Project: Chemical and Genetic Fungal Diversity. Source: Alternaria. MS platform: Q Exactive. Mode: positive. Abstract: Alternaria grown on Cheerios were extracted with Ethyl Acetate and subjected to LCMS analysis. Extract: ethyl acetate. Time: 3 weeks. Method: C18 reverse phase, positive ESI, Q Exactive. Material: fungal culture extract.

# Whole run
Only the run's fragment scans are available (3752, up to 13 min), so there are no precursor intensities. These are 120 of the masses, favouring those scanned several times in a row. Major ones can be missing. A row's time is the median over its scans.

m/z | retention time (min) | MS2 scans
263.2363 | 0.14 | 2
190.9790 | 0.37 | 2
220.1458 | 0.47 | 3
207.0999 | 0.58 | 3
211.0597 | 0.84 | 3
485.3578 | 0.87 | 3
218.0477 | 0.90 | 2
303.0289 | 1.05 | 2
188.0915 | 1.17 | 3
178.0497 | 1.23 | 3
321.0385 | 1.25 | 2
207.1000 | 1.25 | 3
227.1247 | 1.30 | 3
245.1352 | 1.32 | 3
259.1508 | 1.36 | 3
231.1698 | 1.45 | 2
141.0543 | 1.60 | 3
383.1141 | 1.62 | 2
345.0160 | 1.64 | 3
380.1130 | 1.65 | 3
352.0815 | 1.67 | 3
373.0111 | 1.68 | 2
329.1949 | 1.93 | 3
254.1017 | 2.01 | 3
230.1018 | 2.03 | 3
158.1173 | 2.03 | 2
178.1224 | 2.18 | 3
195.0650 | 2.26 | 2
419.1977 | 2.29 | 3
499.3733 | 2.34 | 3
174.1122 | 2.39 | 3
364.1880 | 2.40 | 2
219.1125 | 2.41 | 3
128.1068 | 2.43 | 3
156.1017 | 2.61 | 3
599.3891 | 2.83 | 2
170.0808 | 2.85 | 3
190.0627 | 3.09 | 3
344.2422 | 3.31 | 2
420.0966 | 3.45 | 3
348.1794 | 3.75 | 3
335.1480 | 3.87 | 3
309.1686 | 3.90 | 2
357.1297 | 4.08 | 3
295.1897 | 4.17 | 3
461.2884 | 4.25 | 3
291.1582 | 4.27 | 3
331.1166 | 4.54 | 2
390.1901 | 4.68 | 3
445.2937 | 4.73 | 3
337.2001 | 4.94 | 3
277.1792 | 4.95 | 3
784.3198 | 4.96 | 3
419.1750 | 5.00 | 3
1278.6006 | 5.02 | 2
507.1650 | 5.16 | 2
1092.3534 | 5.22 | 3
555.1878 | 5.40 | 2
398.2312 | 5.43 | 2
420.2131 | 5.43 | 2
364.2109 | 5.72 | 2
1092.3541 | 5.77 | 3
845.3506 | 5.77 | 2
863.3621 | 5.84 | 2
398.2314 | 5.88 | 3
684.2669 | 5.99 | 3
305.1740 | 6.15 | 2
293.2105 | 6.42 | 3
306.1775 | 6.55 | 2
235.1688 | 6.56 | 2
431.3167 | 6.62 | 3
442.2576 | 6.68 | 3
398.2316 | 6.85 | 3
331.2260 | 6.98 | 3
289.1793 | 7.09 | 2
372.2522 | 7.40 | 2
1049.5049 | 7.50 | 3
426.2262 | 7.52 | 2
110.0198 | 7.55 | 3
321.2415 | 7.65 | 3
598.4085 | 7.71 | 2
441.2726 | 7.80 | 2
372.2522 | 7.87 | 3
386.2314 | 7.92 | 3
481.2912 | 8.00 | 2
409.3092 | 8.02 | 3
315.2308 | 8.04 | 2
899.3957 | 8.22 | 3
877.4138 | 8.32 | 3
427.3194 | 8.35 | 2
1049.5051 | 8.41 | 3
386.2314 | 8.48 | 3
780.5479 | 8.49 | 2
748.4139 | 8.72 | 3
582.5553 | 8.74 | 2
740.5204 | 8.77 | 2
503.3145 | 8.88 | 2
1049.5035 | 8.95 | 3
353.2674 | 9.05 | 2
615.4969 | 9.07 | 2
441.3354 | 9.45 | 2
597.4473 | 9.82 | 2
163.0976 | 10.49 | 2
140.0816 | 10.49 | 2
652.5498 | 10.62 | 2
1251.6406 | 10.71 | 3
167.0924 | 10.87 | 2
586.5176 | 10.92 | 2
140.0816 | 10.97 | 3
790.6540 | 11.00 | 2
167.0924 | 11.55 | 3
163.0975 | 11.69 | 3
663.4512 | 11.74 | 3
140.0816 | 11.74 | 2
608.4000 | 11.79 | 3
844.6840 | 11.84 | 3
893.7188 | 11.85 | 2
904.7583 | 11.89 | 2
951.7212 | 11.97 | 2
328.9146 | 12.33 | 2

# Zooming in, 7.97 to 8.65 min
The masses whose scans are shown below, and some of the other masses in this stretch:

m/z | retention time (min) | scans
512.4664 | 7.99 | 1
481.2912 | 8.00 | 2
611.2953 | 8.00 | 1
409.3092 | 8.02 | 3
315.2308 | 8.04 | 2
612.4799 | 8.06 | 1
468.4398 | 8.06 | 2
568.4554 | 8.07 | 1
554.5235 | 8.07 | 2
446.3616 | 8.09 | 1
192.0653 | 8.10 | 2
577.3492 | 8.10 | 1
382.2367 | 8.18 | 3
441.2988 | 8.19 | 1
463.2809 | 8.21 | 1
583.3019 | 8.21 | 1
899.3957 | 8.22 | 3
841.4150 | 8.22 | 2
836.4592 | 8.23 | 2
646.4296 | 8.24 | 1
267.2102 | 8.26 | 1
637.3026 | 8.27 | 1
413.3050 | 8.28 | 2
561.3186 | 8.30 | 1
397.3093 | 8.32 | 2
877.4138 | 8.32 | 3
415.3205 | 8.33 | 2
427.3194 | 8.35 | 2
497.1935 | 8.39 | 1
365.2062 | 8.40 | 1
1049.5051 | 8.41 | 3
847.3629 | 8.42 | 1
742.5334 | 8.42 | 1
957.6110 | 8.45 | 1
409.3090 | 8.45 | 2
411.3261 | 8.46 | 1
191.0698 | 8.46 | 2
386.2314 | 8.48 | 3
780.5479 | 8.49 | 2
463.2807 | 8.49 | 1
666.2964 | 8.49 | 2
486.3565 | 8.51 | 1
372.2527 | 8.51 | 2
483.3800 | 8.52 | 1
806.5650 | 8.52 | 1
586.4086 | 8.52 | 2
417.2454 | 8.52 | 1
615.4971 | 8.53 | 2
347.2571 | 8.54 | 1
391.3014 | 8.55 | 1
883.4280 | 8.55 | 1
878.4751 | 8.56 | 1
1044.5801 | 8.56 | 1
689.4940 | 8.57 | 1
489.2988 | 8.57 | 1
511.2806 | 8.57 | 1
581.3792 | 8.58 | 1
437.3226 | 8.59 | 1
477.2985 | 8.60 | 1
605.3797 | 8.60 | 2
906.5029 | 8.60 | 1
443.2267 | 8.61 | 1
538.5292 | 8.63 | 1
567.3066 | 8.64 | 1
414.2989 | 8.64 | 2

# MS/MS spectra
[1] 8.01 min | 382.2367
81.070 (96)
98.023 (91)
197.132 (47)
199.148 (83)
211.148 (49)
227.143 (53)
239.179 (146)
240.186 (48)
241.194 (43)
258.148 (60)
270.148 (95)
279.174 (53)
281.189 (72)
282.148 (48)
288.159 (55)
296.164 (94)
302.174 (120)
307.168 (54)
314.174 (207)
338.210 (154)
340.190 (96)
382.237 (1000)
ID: The ion is C24H32NO3+. Confidence 1.00.
Assigned peaks: 382.237 C24H32NO3+ (precursor); 340.190 C21H26NO3+; 338.210 C22H28NO2+; 314.174 C19H24NO3+; 307.168 C21H23O2+; 302.174 C18H24NO3+; 296.164 C19H22NO2+; 288.159 C17H22NO3+; 282.148 C18H20NO2+; 281.189 C20H25O+; 279.174 C20H23O+; 270.148 C17H20NO2+; 258.148 C16H20NO2+; 241.194 C18H25+; 240.186 C18H24+•; 239.179 C18H23+; 227.143 C16H19O+; 211.148 C16H19+; 199.148 C15H19+; 197.132 C15H17+; 98.023 C4H4NO2+; 81.070 C6H9+

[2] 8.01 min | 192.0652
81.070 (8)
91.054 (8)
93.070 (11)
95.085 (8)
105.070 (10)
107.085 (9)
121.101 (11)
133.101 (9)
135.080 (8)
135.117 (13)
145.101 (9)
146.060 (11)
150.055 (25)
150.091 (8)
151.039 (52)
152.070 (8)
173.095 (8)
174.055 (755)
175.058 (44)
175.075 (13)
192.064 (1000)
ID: The ion is C10H10NO3+. Confidence 1.00.
Assigned peaks: 192.064 C10H10NO3+ (precursor); 174.055 C10H8NO2+; 151.039 C8H7O3+

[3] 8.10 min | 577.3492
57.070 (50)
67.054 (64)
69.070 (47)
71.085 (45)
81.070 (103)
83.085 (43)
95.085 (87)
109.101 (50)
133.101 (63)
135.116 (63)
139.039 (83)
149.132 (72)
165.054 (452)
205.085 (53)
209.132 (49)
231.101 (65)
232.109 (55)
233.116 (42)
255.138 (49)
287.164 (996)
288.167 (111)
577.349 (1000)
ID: Fragments with one fitting formula: 149.132 C11H17+, 139.039 C7H7O3+, 135.116 C10H15+, 133.101 C10H13+, 109.101 C8H13+, 95.085 C7H11+, 81.070 C6H9+, 67.054 C5H7+, 57.070 C4H9+. Tentative formulas, best first: C36H49O6+, score 0.16. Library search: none.

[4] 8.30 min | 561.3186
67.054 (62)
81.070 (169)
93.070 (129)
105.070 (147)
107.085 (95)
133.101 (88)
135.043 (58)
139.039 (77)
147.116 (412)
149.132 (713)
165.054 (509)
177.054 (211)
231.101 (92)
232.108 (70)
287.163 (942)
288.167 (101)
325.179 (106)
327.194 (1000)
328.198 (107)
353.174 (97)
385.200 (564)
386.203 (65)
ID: Fragments with one fitting formula: 149.132 C11H17+, 147.116 C11H15+, 139.039 C7H7O3+, 133.101 C10H13+, 107.085 C8H11+, 105.070 C8H9+, 93.070 C7H9+, 81.070 C6H9+, 67.054 C5H7+. Tentative formulas, best first: C35H45O6+, score 0.31. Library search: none.

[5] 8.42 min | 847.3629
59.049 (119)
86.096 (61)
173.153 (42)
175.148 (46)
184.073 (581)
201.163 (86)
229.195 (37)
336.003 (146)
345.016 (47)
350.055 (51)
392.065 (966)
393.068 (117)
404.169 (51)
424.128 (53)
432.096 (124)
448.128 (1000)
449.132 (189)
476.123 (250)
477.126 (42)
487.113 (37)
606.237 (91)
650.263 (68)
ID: Fragments with one fitting formula: 86.096 C5H12N+, 59.049 C3H7O+. Formula: undetermined. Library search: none.

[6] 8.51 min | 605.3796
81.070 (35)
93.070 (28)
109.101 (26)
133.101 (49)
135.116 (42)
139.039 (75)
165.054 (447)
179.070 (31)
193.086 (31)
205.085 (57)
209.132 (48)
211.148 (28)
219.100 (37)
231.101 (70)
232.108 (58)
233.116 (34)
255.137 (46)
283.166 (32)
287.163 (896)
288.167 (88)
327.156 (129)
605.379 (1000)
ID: Likely formula C36H54O6 ([M+Na]+, ion C36H54NaO6+). This scan alone may not settle the call. Confidence 0.74.
Assigned peaks: 605.379 C36H54NaO6+ (precursor); 327.156 C18H24NaO4+; 287.163 C18H23O3+; 255.137 C17H19O2+; 231.101 C14H15O3+; 219.100 C13H15O3+; 209.132 C16H17+; 205.085 C12H13O3+; 165.054 C9H9O3+; 139.039 C7H7O3+; 135.116 C10H15+; 133.101 C10H13+

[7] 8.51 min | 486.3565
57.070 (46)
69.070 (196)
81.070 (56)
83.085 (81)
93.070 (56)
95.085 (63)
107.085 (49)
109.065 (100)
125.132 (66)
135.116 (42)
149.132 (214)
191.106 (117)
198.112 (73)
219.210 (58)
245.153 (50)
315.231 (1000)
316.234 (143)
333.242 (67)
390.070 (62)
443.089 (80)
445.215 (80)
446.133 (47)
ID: Tentative composition C30H48NO4+. This ion alone may not settle the call. Confidence 0.85.
Assigned peaks: 333.242 C21H33O3+; 315.231 C21H31O2+; 245.153 C16H21O2+; 219.210 C16H27+; 198.112 C10H16NO3+; 191.106 C12H15O2+; 149.132 C11H17+; 135.116 C10H15+; 125.132 C9H17+; 109.065 C7H9O+; 107.085 C8H11+; 95.085 C7H11+; 93.070 C7H9+; 83.085 C6H11+; 81.070 C6H9+; 69.070 C5H9+; 57.070 C4H9+

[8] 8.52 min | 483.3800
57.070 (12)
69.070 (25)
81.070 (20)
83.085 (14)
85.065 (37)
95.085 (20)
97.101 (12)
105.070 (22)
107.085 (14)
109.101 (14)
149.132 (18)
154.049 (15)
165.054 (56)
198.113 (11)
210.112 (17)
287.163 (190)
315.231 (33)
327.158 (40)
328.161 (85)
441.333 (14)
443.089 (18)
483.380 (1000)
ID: Tentative composition C30H52NaO3+. This ion alone may not settle the call.

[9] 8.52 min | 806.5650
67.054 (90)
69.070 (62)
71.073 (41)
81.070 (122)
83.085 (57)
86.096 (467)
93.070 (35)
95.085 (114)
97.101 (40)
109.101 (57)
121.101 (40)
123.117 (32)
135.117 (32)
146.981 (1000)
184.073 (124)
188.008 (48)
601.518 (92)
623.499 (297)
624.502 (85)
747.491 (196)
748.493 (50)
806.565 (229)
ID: Likely formula C44H82NO8P ([M+Na]+, ion C44H82NNaO8P+). Confidence 0.84. Likely class: Glycerophospholipids.
Assigned peaks: 806.565 C44H82NNaO8P+ (precursor); 747.491 C41H73NaO8P+; 601.518 C39H69O4+; 188.008 C4H8NNaO4P+; 146.981 C2H5NaO4P+; 121.101 C9H13+; 109.101 C8H13+; 95.085 C7H11+; 86.096 C5H12N+; 83.085 C6H11+; 81.070 C6H9+; 69.070 C5H9+; 67.054 C5H7+

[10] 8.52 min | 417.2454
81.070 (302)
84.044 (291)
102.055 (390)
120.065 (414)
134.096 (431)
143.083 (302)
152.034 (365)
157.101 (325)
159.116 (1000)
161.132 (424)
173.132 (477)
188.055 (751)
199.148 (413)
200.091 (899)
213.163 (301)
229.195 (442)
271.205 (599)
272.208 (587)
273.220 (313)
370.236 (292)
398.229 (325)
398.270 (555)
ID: Tentative composition C24H34NO5+. What was isolated is the M+1 isotope of that ion. Confidence 0.50.

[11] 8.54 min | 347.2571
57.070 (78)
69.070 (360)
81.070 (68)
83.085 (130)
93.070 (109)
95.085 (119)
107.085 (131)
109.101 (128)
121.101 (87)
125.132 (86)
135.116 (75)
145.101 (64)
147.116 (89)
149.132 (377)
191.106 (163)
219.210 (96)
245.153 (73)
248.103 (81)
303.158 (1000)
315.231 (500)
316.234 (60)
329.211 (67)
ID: The ion is C22H35O3+. Confidence 1.00.
Assigned peaks: 315.231 C21H31O2+; 245.153 C16H21O2+; 219.210 C16H27+; 191.106 C12H15O2+; 149.132 C11H17+; 147.116 C11H15+; 145.101 C11H13+; 135.116 C10H15+; 125.132 C9H17+; 121.101 C9H13+; 109.101 C8H13+; 107.085 C8H11+; 95.085 C7H11+; 93.070 C7H9+; 83.085 C6H11+; 81.070 C6H9+; 69.070 C5H9+; 57.070 C4H9+

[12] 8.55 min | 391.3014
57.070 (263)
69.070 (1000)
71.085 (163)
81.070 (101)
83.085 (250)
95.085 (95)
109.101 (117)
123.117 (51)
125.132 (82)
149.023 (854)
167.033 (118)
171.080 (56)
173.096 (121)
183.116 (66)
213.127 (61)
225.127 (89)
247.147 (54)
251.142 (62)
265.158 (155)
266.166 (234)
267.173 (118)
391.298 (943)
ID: Fragments with one fitting formula: 125.132 C9H17+, 123.117 C9H15+, 109.101 C8H13+, 95.085 C7H11+, 83.085 C6H11+, 81.070 C6H9+, 71.085 C5H11+, 69.070 C5H9+, 57.070 C4H9+. Formula: undetermined. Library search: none.

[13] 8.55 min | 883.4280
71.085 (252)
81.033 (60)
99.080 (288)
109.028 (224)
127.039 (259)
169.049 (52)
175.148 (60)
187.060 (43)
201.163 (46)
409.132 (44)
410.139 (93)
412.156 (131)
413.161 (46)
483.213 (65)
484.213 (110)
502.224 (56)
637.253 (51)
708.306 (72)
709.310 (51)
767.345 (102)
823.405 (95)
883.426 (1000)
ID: Likely formula C42H68O18 ([M+Na]+, ion C42H68NaO18+). Confidence 0.92.
Assigned peaks: 883.426 C42H68NaO18+ (precursor); 823.405 C40H64NaO16+; 767.345 C36H56NaO16+; 409.132 C16H25O12+; 201.163 C15H21+; 187.060 C8H11O5+; 175.148 C13H19+; 169.049 C8H9O4+; 127.039 C6H7O3+; 109.028 C6H5O2+; 99.080 C6H11O+; 81.033 C5H5O+; 71.085 C5H11+

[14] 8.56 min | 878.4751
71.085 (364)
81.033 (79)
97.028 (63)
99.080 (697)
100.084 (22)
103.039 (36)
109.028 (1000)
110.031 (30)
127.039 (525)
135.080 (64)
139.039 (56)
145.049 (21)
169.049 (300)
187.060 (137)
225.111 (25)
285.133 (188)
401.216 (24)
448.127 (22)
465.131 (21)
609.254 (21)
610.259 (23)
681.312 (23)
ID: Appears at about the same time as scan 13, and the two masses fit one molecule, C42H68O18, as [M+Na]+ there and [M+NH4]+ here. That would make the ion C42H72NO18+.
Assigned peaks: 285.133 C14H21O6+; 187.060 C8H11O5+; 169.049 C8H9O4+; 139.039 C7H7O3+; 135.080 C9H11O+; 127.039 C6H7O3+; 109.028 C6H5O2+; 99.080 C6H11O+; 97.028 C5H5O2+; 81.033 C5H5O+; 71.085 C5H11+

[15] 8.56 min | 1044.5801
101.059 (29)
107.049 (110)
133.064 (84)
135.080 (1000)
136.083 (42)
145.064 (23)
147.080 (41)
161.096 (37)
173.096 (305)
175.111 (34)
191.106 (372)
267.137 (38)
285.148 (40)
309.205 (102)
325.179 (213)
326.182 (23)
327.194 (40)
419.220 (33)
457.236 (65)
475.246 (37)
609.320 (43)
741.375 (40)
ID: Likely formula C63H78O12 ([M+NH4]+, ion C63H82NO12+). Confidence 0.77.
Assigned peaks: 609.320 C39H45O6+; 457.236 C30H33O4+; 327.194 C21H27O3+; 325.179 C21H25O3+; 309.205 C18H29O4+; 191.106 C12H15O2+; 173.096 C12H13O+; 147.080 C10H11O+; 135.080 C9H11O+; 133.064 C9H9O+; 107.049 C7H7O+

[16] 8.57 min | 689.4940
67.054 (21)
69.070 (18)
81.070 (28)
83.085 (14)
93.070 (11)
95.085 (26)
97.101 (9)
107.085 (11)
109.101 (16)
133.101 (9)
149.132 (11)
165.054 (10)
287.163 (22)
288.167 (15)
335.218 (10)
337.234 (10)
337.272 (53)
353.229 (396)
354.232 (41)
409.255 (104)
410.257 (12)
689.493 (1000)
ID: Tentative composition C39H70NaO8+. This ion alone may not settle the call. Confidence 0.64.
Assigned peaks: 689.493 C39H70NaO8+ (precursor); 409.255 C21H38NaO6+; 353.229 C18H34NaO5+; 287.163 C18H23O3+; 109.101 C8H13+; 95.085 C7H11+; 81.070 C6H9+; 69.070 C5H9+; 67.054 C5H7+

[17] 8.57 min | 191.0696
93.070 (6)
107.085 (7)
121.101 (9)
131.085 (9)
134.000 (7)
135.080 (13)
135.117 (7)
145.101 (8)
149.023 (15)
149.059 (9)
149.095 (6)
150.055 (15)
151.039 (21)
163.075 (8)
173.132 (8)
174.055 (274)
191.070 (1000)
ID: Reads as calcium adduct ion (CaC5H15N2O3+). Confidence 0.74.

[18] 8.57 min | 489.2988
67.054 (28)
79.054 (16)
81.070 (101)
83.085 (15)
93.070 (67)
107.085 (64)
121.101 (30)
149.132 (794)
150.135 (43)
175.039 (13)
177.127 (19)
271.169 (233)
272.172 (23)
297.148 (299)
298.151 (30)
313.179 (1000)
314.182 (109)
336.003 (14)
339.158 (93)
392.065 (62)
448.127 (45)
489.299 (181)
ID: Tentative formulas, best first: C32H41O4+, score 0.89. Under C32H41O4+: fragment formulas: 339.158 C21H23O4+, 313.179 C20H25O3+, 297.148 C19H21O3+, 271.169 C18H23O2+, 149.132 C11H17+, 107.085 C8H11+, 93.070 C7H9+, 81.070 C6H9+. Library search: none.

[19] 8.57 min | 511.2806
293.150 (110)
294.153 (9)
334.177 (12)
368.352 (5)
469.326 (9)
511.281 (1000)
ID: Tentative composition C29H44KO5+. This ion alone may not settle the call. Confidence 0.60.
Assigned peaks: 511.281 C29H44KO5+ (precursor); 334.177 C19H26O5+•; 293.150 C15H26KO3+

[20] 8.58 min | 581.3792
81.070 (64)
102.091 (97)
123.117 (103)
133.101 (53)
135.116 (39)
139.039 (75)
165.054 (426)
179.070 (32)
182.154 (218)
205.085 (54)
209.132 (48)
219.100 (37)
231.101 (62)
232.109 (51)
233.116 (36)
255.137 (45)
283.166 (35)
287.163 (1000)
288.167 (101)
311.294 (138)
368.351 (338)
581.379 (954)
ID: Fragments with one fitting formula: 139.039 C7H7O3+, 133.101 C10H13+, 123.117 C9H15+, 102.091 C5H12NO+, 81.070 C6H9+. Formula: undetermined. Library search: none.

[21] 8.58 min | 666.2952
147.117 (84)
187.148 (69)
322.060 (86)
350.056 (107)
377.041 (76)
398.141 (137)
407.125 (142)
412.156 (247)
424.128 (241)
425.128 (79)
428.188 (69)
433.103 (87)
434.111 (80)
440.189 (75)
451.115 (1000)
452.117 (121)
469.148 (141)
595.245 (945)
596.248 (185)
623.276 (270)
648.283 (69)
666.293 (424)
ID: Fragments with one fitting formula: 147.117 C11H15+. Formula: undetermined. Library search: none.

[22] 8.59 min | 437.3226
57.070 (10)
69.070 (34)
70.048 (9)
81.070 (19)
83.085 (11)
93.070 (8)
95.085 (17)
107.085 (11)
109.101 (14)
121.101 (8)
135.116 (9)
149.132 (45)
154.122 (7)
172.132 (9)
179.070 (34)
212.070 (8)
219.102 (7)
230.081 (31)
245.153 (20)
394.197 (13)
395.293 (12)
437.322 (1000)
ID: Tentative composition C24H46NaO5+. This scan alone may not settle the call. Confidence 0.80.
Assigned peaks: 437.322 C24H46NaO5+ (precursor); 149.132 C11H17+; 135.116 C10H15+; 121.101 C9H13+; 109.101 C8H13+; 107.085 C8H11+; 95.085 C7H11+; 93.070 C7H9+; 83.085 C6H11+; 81.070 C6H9+; 69.070 C5H9+; 57.070 C4H9+

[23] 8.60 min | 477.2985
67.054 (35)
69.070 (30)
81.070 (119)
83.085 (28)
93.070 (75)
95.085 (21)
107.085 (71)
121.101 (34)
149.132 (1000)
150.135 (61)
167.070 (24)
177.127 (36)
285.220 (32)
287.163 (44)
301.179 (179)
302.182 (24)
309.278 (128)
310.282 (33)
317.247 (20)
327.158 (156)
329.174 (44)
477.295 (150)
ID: Tentative formulas, best first: C31H41O4+, score 0.83. If right, neutral C31H40O4, [M+H]+. Under C31H41O4+: fragment formulas: 329.174 C20H25O4+, 327.158 C20H23O4+, 301.179 C19H25O3+, 287.163 C18H23O3+, 149.132 C11H17+, 107.085 C8H11+, 93.070 C7H9+, 81.070 C6H9+. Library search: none.

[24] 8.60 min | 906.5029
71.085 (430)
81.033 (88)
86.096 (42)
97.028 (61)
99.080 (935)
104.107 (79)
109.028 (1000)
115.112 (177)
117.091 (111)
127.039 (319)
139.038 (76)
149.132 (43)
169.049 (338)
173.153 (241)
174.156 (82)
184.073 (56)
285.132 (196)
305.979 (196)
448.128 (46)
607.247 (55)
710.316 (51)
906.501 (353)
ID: Tentative composition C44H76NO18+. Confidence 0.69.
Assigned peaks: 906.501 C44H76NO18+ (precursor); 448.128 C14H26NO15+; 285.132 C14H21O6+; 173.153 C10H21O2+; 169.049 C8H9O4+; 149.132 C11H17+; 139.038 C7H7O3+; 127.039 C6H7O3+; 117.091 C6H13O2+; 115.112 C7H15O+; 109.028 C6H5O2+; 99.080 C6H11O+; 97.028 C5H5O2+; 81.033 C5H5O+; 71.085 C5H11+

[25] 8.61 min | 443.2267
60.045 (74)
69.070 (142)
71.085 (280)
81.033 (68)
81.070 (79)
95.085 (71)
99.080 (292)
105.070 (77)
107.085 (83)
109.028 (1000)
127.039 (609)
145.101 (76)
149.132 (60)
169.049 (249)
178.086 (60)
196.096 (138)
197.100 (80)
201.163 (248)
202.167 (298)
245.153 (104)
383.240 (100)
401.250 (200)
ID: Tentative composition C22H35O9+. Confidence 0.83.
Assigned peaks: 245.153 C16H21O2+; 201.163 C15H21+; 169.049 C8H9O4+; 149.132 C11H17+; 145.101 C11H13+; 127.039 C6H7O3+; 109.028 C6H5O2+; 107.085 C8H11+; 105.070 C8H9+; 99.080 C6H11O+; 95.085 C7H11+; 81.070 C6H9+; 81.033 C5H5O+; 71.085 C5H11+; 69.070 C5H9+

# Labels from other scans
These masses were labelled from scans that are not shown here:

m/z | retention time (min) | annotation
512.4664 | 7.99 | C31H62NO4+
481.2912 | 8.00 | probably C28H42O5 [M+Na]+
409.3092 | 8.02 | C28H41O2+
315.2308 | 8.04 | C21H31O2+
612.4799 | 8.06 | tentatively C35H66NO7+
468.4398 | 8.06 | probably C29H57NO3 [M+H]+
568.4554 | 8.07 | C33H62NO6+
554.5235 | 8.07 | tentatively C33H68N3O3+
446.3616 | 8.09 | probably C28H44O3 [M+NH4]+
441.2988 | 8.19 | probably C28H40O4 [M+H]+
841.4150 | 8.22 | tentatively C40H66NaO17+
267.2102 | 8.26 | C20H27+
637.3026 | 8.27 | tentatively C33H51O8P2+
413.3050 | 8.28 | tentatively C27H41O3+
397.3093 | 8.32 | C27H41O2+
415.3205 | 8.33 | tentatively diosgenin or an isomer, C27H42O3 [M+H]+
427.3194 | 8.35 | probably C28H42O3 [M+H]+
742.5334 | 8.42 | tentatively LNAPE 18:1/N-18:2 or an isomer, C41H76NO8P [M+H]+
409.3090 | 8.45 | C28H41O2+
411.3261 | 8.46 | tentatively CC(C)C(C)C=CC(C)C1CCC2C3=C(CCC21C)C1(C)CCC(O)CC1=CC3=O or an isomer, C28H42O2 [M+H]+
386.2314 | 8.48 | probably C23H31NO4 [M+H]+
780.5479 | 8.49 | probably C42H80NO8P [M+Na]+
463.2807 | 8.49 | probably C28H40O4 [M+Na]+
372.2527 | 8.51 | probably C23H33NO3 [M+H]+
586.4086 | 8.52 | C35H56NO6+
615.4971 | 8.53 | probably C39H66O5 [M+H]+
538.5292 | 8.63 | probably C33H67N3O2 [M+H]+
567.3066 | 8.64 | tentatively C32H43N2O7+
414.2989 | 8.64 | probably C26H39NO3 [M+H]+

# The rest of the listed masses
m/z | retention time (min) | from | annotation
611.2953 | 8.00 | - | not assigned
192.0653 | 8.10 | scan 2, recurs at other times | C10H10NO3+ (perhaps background, or a peak's tail)
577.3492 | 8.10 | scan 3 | not assigned
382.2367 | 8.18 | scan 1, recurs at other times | C24H32NO3+ (perhaps background, or a peak's tail)
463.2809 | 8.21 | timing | probably [M+Na]+ of the molecule that gives 441.2988 (C28H40O4)
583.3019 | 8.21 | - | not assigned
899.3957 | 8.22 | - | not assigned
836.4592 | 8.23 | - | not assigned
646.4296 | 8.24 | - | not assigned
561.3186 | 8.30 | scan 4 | not assigned
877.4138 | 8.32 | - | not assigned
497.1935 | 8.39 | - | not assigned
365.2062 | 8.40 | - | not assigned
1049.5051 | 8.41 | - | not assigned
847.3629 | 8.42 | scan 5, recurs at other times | not assigned (perhaps background, or a peak's tail)
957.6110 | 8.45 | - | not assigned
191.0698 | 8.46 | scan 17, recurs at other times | probably a calcium adduct ion (perhaps background, or a peak's tail)
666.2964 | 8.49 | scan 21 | not assigned
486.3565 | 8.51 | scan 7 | tentatively C30H48NO4+
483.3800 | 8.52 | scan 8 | tentatively C30H52NaO3+
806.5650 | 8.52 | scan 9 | probably C44H82NO8P [M+Na]+
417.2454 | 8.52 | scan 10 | perhaps an isotope peak of C24H34NO5+
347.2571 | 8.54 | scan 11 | C22H35O3+
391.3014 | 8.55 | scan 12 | not assigned
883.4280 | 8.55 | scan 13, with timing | probably [M+Na]+ of the molecule that gives 878.4751 (C42H68O18)
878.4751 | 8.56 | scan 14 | probably C42H68O18 [M+NH4]+
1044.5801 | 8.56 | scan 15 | probably C63H78O12 [M+NH4]+
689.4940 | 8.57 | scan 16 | tentatively C39H70NaO8+
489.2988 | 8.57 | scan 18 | not assigned
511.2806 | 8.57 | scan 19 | tentatively C29H44KO5+
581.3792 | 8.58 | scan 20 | not assigned
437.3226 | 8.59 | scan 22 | tentatively C24H46NaO5+
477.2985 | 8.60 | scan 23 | not assigned
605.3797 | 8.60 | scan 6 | probably C36H54O6 [M+Na]+
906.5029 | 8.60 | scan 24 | tentatively C44H76NO18+
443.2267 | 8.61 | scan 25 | tentatively C22H35O9+

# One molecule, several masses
- At 8.19 min, 2 masses probably come from one molecule, C28H40O4: 441.2988 [M+H]+ and 463.2809 [M+Na]+.
- At 8.56 min, 2 masses probably come from one molecule, C42H68O18: 878.4751 [M+NH4]+ and 883.4280 [M+Na]+.